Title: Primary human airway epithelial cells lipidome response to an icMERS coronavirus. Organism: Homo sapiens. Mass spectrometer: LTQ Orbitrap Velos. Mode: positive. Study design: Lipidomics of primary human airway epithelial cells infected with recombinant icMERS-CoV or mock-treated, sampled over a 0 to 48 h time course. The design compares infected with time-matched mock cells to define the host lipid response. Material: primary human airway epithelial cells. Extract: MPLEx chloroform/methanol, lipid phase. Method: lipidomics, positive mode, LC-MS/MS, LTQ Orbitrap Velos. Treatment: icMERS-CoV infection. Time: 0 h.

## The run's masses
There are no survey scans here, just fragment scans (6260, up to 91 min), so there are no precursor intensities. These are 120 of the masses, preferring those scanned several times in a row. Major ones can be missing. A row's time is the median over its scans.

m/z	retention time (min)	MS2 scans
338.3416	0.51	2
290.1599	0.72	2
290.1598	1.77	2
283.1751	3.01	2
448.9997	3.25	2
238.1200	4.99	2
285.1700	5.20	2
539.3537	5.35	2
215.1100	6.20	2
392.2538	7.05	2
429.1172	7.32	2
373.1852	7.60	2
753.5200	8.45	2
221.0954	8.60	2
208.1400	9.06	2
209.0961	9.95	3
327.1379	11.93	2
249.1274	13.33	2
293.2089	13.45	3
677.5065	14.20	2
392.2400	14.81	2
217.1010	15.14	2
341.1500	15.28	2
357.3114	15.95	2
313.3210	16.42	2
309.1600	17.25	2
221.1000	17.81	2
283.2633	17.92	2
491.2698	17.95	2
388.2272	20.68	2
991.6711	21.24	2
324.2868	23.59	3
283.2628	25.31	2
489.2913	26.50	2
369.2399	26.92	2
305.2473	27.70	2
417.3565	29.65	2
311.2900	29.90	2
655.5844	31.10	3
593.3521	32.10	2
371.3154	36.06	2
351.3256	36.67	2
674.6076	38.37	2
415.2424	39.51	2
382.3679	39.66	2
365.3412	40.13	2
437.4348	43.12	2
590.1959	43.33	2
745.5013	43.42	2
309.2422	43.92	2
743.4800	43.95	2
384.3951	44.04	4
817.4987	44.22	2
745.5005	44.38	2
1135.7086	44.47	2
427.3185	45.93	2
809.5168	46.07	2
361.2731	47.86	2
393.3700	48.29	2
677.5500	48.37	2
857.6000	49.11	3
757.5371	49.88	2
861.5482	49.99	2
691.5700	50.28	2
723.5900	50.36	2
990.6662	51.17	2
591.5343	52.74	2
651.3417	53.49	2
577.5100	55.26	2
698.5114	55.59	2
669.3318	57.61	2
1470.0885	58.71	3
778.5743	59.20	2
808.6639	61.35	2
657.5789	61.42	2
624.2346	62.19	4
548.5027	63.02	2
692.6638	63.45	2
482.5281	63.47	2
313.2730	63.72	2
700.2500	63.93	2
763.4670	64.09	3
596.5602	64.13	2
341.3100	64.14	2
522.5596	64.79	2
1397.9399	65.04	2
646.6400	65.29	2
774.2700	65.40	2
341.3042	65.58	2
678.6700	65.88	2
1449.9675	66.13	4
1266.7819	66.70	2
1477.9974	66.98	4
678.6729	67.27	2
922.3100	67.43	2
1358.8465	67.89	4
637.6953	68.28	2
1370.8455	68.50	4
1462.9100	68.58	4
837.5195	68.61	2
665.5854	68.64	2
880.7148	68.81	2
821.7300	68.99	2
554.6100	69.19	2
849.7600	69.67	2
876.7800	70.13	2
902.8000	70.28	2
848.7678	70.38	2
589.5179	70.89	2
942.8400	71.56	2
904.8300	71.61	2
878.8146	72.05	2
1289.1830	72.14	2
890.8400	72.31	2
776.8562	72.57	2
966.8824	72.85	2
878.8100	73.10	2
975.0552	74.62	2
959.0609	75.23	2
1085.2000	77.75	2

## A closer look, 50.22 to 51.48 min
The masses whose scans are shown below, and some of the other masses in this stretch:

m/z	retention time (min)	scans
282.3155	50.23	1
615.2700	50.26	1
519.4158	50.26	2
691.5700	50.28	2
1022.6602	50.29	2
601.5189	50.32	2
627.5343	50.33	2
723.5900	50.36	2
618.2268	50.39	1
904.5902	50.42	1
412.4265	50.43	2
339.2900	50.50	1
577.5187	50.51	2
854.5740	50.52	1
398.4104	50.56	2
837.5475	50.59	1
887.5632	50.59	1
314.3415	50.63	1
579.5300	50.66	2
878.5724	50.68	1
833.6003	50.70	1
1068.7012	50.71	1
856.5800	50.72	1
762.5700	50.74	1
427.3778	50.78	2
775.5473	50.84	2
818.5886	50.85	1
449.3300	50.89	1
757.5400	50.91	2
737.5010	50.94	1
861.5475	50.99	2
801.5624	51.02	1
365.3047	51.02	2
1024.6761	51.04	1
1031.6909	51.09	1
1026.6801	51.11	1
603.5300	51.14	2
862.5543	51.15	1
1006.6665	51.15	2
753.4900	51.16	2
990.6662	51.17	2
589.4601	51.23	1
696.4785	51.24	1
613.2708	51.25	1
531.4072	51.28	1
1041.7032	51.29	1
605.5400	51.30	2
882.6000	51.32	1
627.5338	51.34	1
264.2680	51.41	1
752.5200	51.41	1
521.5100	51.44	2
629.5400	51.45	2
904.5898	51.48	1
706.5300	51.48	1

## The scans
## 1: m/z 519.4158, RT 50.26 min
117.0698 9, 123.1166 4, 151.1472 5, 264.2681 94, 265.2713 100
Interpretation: By mass alone: 151.1472 C11H19+, 117.0698 C9H9+.

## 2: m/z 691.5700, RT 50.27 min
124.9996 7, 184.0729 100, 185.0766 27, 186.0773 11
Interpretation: Level 3: SM 33:0;O2 | C38H79N2O6P | [M+H]+. Sum composition; the individual chains are not resolved.
Annotated peaks: 124.9996 = C2H6O4P+ | 184.0729 = C5H15NO4P+

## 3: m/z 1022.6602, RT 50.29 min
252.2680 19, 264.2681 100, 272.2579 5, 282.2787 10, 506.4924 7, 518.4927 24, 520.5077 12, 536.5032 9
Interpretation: Ion C52H96NO18+, likely [M+H]+ of C52H95NO18; structure open.
Annotated peaks: 252.2680 = C17H34N+ | 264.2681 = C18H34N+ | 272.2579 = C16H34NO2+ | 282.2787 = C18H36NO+ | 506.4924 = C33H64NO2+ | 518.4927 = C34H64NO2+

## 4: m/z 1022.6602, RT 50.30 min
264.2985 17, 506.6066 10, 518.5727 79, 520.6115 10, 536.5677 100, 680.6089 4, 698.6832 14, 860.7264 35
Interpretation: Best ion formula, uncertain: C52H96NO18+. A better scan would help confirm this. Some main peaks are unassigned, so the spectrum may be mixed.

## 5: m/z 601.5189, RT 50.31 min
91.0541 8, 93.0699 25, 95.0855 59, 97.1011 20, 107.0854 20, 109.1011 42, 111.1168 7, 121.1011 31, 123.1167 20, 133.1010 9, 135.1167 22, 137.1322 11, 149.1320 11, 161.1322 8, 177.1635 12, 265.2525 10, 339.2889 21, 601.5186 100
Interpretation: Ion C39H69O4+, likely [M+H-H2O]+ of C39H70O5; structure open. Likely class: Glycerolipids.
Annotated peaks: 91.0541 = C7H7+ | 93.0699 = C7H9+ | 95.0855 = C7H11+ | 97.1011 = C7H13+ | 107.0854 = C8H11+ | 109.1011 = C8H13+ | 111.1168 = C8H15+ | 121.1011 = C9H13+ | 123.1167 = C9H15+ | 133.1010 = C10H13+ | 135.1167 = C10H15+ | 137.1322 = C10H17+ | 149.1320 = C11H17+ | 161.1322 = C12H17+ | 177.1635 = C13H21+ | 265.2525 = C18H33O+ | 339.2889 = C21H39O3+ | 601.5186 = precursor

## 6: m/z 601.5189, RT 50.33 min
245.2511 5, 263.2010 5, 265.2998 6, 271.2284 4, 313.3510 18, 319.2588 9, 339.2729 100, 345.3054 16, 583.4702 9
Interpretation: The ion is C39H69O4+. A better scan would help confirm this. Some main peaks are unassigned, so the spectrum may be mixed.

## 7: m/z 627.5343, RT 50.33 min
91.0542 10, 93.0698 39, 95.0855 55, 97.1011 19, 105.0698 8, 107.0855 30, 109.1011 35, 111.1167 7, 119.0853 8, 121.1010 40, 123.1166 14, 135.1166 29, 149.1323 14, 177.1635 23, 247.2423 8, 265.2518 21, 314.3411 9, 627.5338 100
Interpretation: Ion C41H71O4+, likely [M+H-H2O]+ of C41H72O5; structure open.
Annotated peaks: 91.0542 = C7H7+ | 93.0698 = C7H9+ | 95.0855 = C7H11+ | 97.1011 = C7H13+ | 105.0698 = C8H9+ | 107.0855 = C8H11+ | 109.1011 = C8H13+ | 111.1167 = C8H15+ | 119.0853 = C9H11+ | 121.1010 = C9H13+ | 123.1166 = C9H15+ | 135.1166 = C10H15+ | 149.1323 = C11H17+ | 177.1635 = C13H21+ | 247.2423 = C18H31+ | 265.2518 = C18H33O+ | 627.5338 = precursor

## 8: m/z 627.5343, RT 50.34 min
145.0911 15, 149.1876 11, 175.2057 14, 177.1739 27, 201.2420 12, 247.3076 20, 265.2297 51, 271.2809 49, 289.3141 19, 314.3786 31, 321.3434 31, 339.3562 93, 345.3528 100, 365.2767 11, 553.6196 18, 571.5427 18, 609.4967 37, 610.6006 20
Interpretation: The ion is C41H71O4+. A better scan would help confirm this. Some main peaks are unassigned, so the spectrum may be mixed.

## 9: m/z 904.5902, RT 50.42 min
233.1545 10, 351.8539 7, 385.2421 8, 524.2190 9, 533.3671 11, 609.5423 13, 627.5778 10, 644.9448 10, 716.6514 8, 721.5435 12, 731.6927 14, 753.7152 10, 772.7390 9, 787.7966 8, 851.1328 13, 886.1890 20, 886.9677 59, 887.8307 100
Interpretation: Best ion formula, uncertain: C47H87NO13P+. Some main peaks are unassigned, so the spectrum may be mixed.

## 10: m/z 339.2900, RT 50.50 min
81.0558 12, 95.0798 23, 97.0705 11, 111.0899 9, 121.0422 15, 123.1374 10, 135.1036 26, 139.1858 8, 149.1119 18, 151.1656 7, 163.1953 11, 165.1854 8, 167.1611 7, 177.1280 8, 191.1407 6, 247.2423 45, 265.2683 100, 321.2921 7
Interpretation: Best ion formula, uncertain: C21H39O3+. A better scan would help confirm this. Some main peaks are unassigned, so the spectrum may be mixed.

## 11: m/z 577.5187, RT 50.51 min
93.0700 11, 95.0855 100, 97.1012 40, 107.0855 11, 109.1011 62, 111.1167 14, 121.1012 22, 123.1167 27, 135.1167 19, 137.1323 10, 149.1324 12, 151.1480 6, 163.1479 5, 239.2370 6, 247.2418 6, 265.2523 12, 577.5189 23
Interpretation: The ion is C37H69O4+. Likely class: Glycerolipids.
Annotated peaks: 93.0700 = C7H9+ | 95.0855 = C7H11+ | 97.1012 = C7H13+ | 107.0855 = C8H11+ | 109.1011 = C8H13+ | 111.1167 = C8H15+ | 121.1012 = C9H13+ | 123.1167 = C9H15+ | 135.1167 = C10H15+ | 137.1323 = C10H17+ | 149.1324 = C11H17+ | 151.1480 = C11H19+ | 163.1479 = C12H19+ | 239.2370 = C16H31O+ | 247.2418 = C18H31+ | 265.2523 = C18H33O+ | 577.5189 = precursor

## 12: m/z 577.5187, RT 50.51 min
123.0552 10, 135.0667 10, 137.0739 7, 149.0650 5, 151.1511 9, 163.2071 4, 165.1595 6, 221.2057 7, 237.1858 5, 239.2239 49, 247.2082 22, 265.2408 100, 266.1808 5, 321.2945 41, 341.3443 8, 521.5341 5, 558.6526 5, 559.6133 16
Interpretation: The ion is C37H69O4+. A better scan would help confirm this. Some main peaks are unassigned, so the spectrum may be mixed.

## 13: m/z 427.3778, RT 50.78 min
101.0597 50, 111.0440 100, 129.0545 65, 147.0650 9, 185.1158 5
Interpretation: Ion C26H51O4+, likely [M+H]+ of C26H50O4; structure open. Likely class: Fatty Acyls.
Annotated peaks: 101.0597 = C5H9O2+ | 111.0440 = C6H7O2+ | 129.0545 = C6H9O3+ | 147.0650 = C6H11O4+ | 185.1158 = C10H17O3+
Possible structures for C26H50O4 [M+H]+ (probability): bis(8-methylnonyl) hexanedioate, CC(C)CCCCCCCOC(=O)CCCCC(=O)OCCCCCCCC(C)C: 21% | didecyl hexanedioate, CCCCCCCCCCOC(=O)CCCCC(=O)OCCCCCCCCCC: 8% | bis(5-methyl-2-propan-2-ylhexyl) hexanedioate, CC(C)CCC(COC(=O)CCCCC(=O)OCC(CCC(C)C)C(C)C)C(C)C: 3% | none of these: 68%

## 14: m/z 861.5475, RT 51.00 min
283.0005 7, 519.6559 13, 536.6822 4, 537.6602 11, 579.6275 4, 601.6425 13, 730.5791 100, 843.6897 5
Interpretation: The ion is C45H82O13P+. Another ion of the same compound would help confirm this. Some main peaks are unassigned, so the spectrum may be mixed.

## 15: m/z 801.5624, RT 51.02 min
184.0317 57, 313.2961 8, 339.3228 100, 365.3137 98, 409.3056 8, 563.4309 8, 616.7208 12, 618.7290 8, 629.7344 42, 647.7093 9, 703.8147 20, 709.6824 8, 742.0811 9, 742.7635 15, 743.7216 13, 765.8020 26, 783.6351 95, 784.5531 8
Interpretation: Best ion formula, uncertain: C44H82O10P+. A better scan would help confirm this. Some main peaks are unassigned, so the spectrum may be mixed.

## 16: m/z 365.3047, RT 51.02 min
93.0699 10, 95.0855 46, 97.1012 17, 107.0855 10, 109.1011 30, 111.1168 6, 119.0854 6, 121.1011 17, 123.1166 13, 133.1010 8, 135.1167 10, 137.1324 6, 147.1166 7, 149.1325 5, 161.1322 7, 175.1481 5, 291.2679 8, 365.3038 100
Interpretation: A weak lead: MG 20:2, C23H42O4, [M+H-H2O]+.
Annotated peaks: 93.0699 = C7H9+ | 95.0855 = C7H11+ | 97.1012 = C7H13+ | 107.0855 = C8H11+ | 109.1011 = C8H13+ | 111.1168 = C8H15+ | 119.0854 = C9H11+ | 121.1011 = C9H13+ | 123.1166 = C9H15+ | 133.1010 = C10H13+ | 135.1167 = C10H15+ | 137.1324 = C10H17+ | 147.1166 = C11H15+ | 149.1325 = C11H17+ | 161.1322 = C12H17+ | 175.1481 = C13H19+ | 291.2679 = C20H35O+ loss of C3H6O2 | 365.3038 = precursor

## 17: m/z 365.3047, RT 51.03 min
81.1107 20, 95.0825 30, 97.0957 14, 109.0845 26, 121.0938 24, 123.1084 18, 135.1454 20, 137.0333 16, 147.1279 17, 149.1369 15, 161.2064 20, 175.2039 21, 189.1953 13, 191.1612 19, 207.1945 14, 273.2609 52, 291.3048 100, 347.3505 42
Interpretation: The ion is C23H41O3+. Some main peaks are unassigned, so the spectrum may be mixed.

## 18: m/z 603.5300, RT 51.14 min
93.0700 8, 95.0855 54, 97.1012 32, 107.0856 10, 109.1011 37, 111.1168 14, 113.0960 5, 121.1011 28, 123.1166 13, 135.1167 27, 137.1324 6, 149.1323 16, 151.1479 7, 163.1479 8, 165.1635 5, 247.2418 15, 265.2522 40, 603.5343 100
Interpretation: By mass alone: 165.1635 C12H21+, 163.1479 C12H19+, 151.1479 C11H19+, 149.1323 C11H17+, 137.1324 C10H17+, 135.1167 C10H15+, 123.1166 C9H15+, 121.1011 C9H13+, 111.1168 C8H15+, 109.1011 C8H13+, 107.0856 C8H11+, 97.1012 C7H13+, 95.0855 C7H11+, 93.0700 C7H9+. Candidate ion formulas, none certain: C34H71N2O6+ 0.49; C39H71O4+ 0.14.

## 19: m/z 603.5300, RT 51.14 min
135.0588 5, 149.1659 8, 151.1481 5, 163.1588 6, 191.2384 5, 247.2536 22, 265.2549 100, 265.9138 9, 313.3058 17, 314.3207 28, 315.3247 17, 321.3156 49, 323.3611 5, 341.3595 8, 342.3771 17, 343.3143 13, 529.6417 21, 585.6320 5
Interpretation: Best ion formula, uncertain: C39H71O4+. A better scan would help confirm this.

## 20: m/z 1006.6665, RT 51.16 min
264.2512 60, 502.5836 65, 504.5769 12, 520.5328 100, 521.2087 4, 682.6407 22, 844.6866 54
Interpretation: The ion is C52H96NO17+. A better scan would help confirm this. Some main peaks are unassigned, so the spectrum may be mixed.

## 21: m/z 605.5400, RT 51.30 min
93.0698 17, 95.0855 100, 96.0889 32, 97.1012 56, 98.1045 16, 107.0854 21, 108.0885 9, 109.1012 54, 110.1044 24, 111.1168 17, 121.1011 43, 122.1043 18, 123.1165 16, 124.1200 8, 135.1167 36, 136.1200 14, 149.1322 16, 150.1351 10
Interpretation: By mass alone: 149.1322 C11H17+, 135.1167 C10H15+, 123.1165 C9H15+, 121.1011 C9H13+, 111.1168 C8H15+, 109.1012 C8H13+, 107.0854 C8H11+, 97.1012 C7H13+, 95.0855 C7H11+, 93.0698 C7H9+.

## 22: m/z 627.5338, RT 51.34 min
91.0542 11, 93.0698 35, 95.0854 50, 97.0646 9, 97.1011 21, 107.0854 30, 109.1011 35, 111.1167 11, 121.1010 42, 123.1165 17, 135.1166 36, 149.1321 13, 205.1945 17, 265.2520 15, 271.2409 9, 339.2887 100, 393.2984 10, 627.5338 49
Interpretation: Ion C41H71O4+, likely [M+H-H2O]+ of C41H72O5; structure open. Likely class: Glycerolipids.
Annotated peaks: 91.0542 = C7H7+ | 93.0698 = C7H9+ | 95.0854 = C7H11+ | 97.0646 = C6H9O+ | 97.1011 = C7H13+ | 107.0854 = C8H11+ | 109.1011 = C8H13+ | 111.1167 = C8H15+ | 121.1010 = C9H13+ | 123.1165 = C9H15+ | 135.1166 = C10H15+ | 149.1321 = C11H17+ | 205.1945 = C15H25+ | 265.2520 = C18H33O+ | 271.2409 = C20H31+ | 339.2887 = C21H39O3+ | 393.2984 = C24H41O4+ | 627.5338 = precursor

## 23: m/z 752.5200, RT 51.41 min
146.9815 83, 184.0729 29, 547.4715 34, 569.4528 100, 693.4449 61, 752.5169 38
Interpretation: Ion C40H76NNaO8P+, likely [M+Na]+ of C40H76NO8P; structure open.
Annotated peaks: 146.9815 = C2H5NaO4P+ | 693.4449 = C37H67NaO8P+ loss of C3H9N | 752.5169 = precursor

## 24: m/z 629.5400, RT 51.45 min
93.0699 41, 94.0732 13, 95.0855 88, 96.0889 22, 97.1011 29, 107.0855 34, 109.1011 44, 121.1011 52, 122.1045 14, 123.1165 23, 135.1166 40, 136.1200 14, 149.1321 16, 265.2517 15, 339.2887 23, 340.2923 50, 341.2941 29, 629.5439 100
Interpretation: By mass alone: 149.1321 C11H17+, 135.1166 C10H15+, 123.1165 C9H15+, 121.1011 C9H13+, 109.1011 C8H13+, 107.0855 C8H11+, 97.1011 C7H13+, 95.0855 C7H11+, 93.0699 C7H9+.

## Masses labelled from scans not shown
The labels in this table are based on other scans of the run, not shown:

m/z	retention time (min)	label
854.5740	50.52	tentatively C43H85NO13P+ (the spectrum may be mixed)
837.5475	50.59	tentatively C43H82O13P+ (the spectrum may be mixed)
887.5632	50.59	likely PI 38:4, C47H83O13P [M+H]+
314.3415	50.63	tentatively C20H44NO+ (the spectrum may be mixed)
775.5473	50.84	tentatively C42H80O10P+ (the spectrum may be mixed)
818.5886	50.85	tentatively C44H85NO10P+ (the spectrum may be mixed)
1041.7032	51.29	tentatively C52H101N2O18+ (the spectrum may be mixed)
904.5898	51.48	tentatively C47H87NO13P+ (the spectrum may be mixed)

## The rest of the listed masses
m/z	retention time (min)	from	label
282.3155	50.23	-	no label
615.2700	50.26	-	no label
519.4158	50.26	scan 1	no label
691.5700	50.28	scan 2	SM 33:0;O2, C38H79N2O6P [M+H]+
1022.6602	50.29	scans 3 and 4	probably C52H95NO18 [M+H]+
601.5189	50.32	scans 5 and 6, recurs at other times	probably C39H70O5 [M+H-H2O]+ (perhaps background, or a peak's tail)
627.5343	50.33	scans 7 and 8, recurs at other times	probably C41H72O5 [M+H-H2O]+ (perhaps background, or a peak's tail)
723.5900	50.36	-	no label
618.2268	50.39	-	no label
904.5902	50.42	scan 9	tentatively C47H87NO13P+ (the spectrum may be mixed)
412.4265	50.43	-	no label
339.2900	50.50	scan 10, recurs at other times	tentatively C21H39O3+ (the spectrum may be mixed) (perhaps background, or a peak's tail)
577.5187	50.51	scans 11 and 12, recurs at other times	C37H69O4+ (perhaps background, or a peak's tail)
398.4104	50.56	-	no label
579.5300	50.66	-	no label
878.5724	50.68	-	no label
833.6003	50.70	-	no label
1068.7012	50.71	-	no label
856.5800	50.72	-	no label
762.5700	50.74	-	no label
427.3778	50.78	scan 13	probably C26H50O4 [M+H]+
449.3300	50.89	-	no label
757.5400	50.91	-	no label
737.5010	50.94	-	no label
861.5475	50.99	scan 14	probably C45H82O13P+ (the spectrum may be mixed)
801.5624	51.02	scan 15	tentatively C44H82O10P+ (the spectrum may be mixed)
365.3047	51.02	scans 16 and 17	tentatively MG 20:2, C23H42O4 [M+H-H2O]+
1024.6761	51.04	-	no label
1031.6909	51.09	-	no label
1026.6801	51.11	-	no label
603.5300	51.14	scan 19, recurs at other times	tentatively C39H71O4+ (perhaps background, or a peak's tail)
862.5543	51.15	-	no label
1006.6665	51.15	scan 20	probably C52H96NO17+ (the spectrum may be mixed)
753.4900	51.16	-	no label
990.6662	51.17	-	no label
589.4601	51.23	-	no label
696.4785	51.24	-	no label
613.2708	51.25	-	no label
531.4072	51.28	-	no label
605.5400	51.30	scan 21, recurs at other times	no label (perhaps background, or a peak's tail)
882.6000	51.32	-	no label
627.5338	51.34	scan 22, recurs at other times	probably C41H72O5 [M+H-H2O]+ (perhaps background, or a peak's tail)
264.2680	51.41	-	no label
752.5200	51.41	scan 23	probably C40H76NO8P [M+Na]+
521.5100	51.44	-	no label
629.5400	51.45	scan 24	no label
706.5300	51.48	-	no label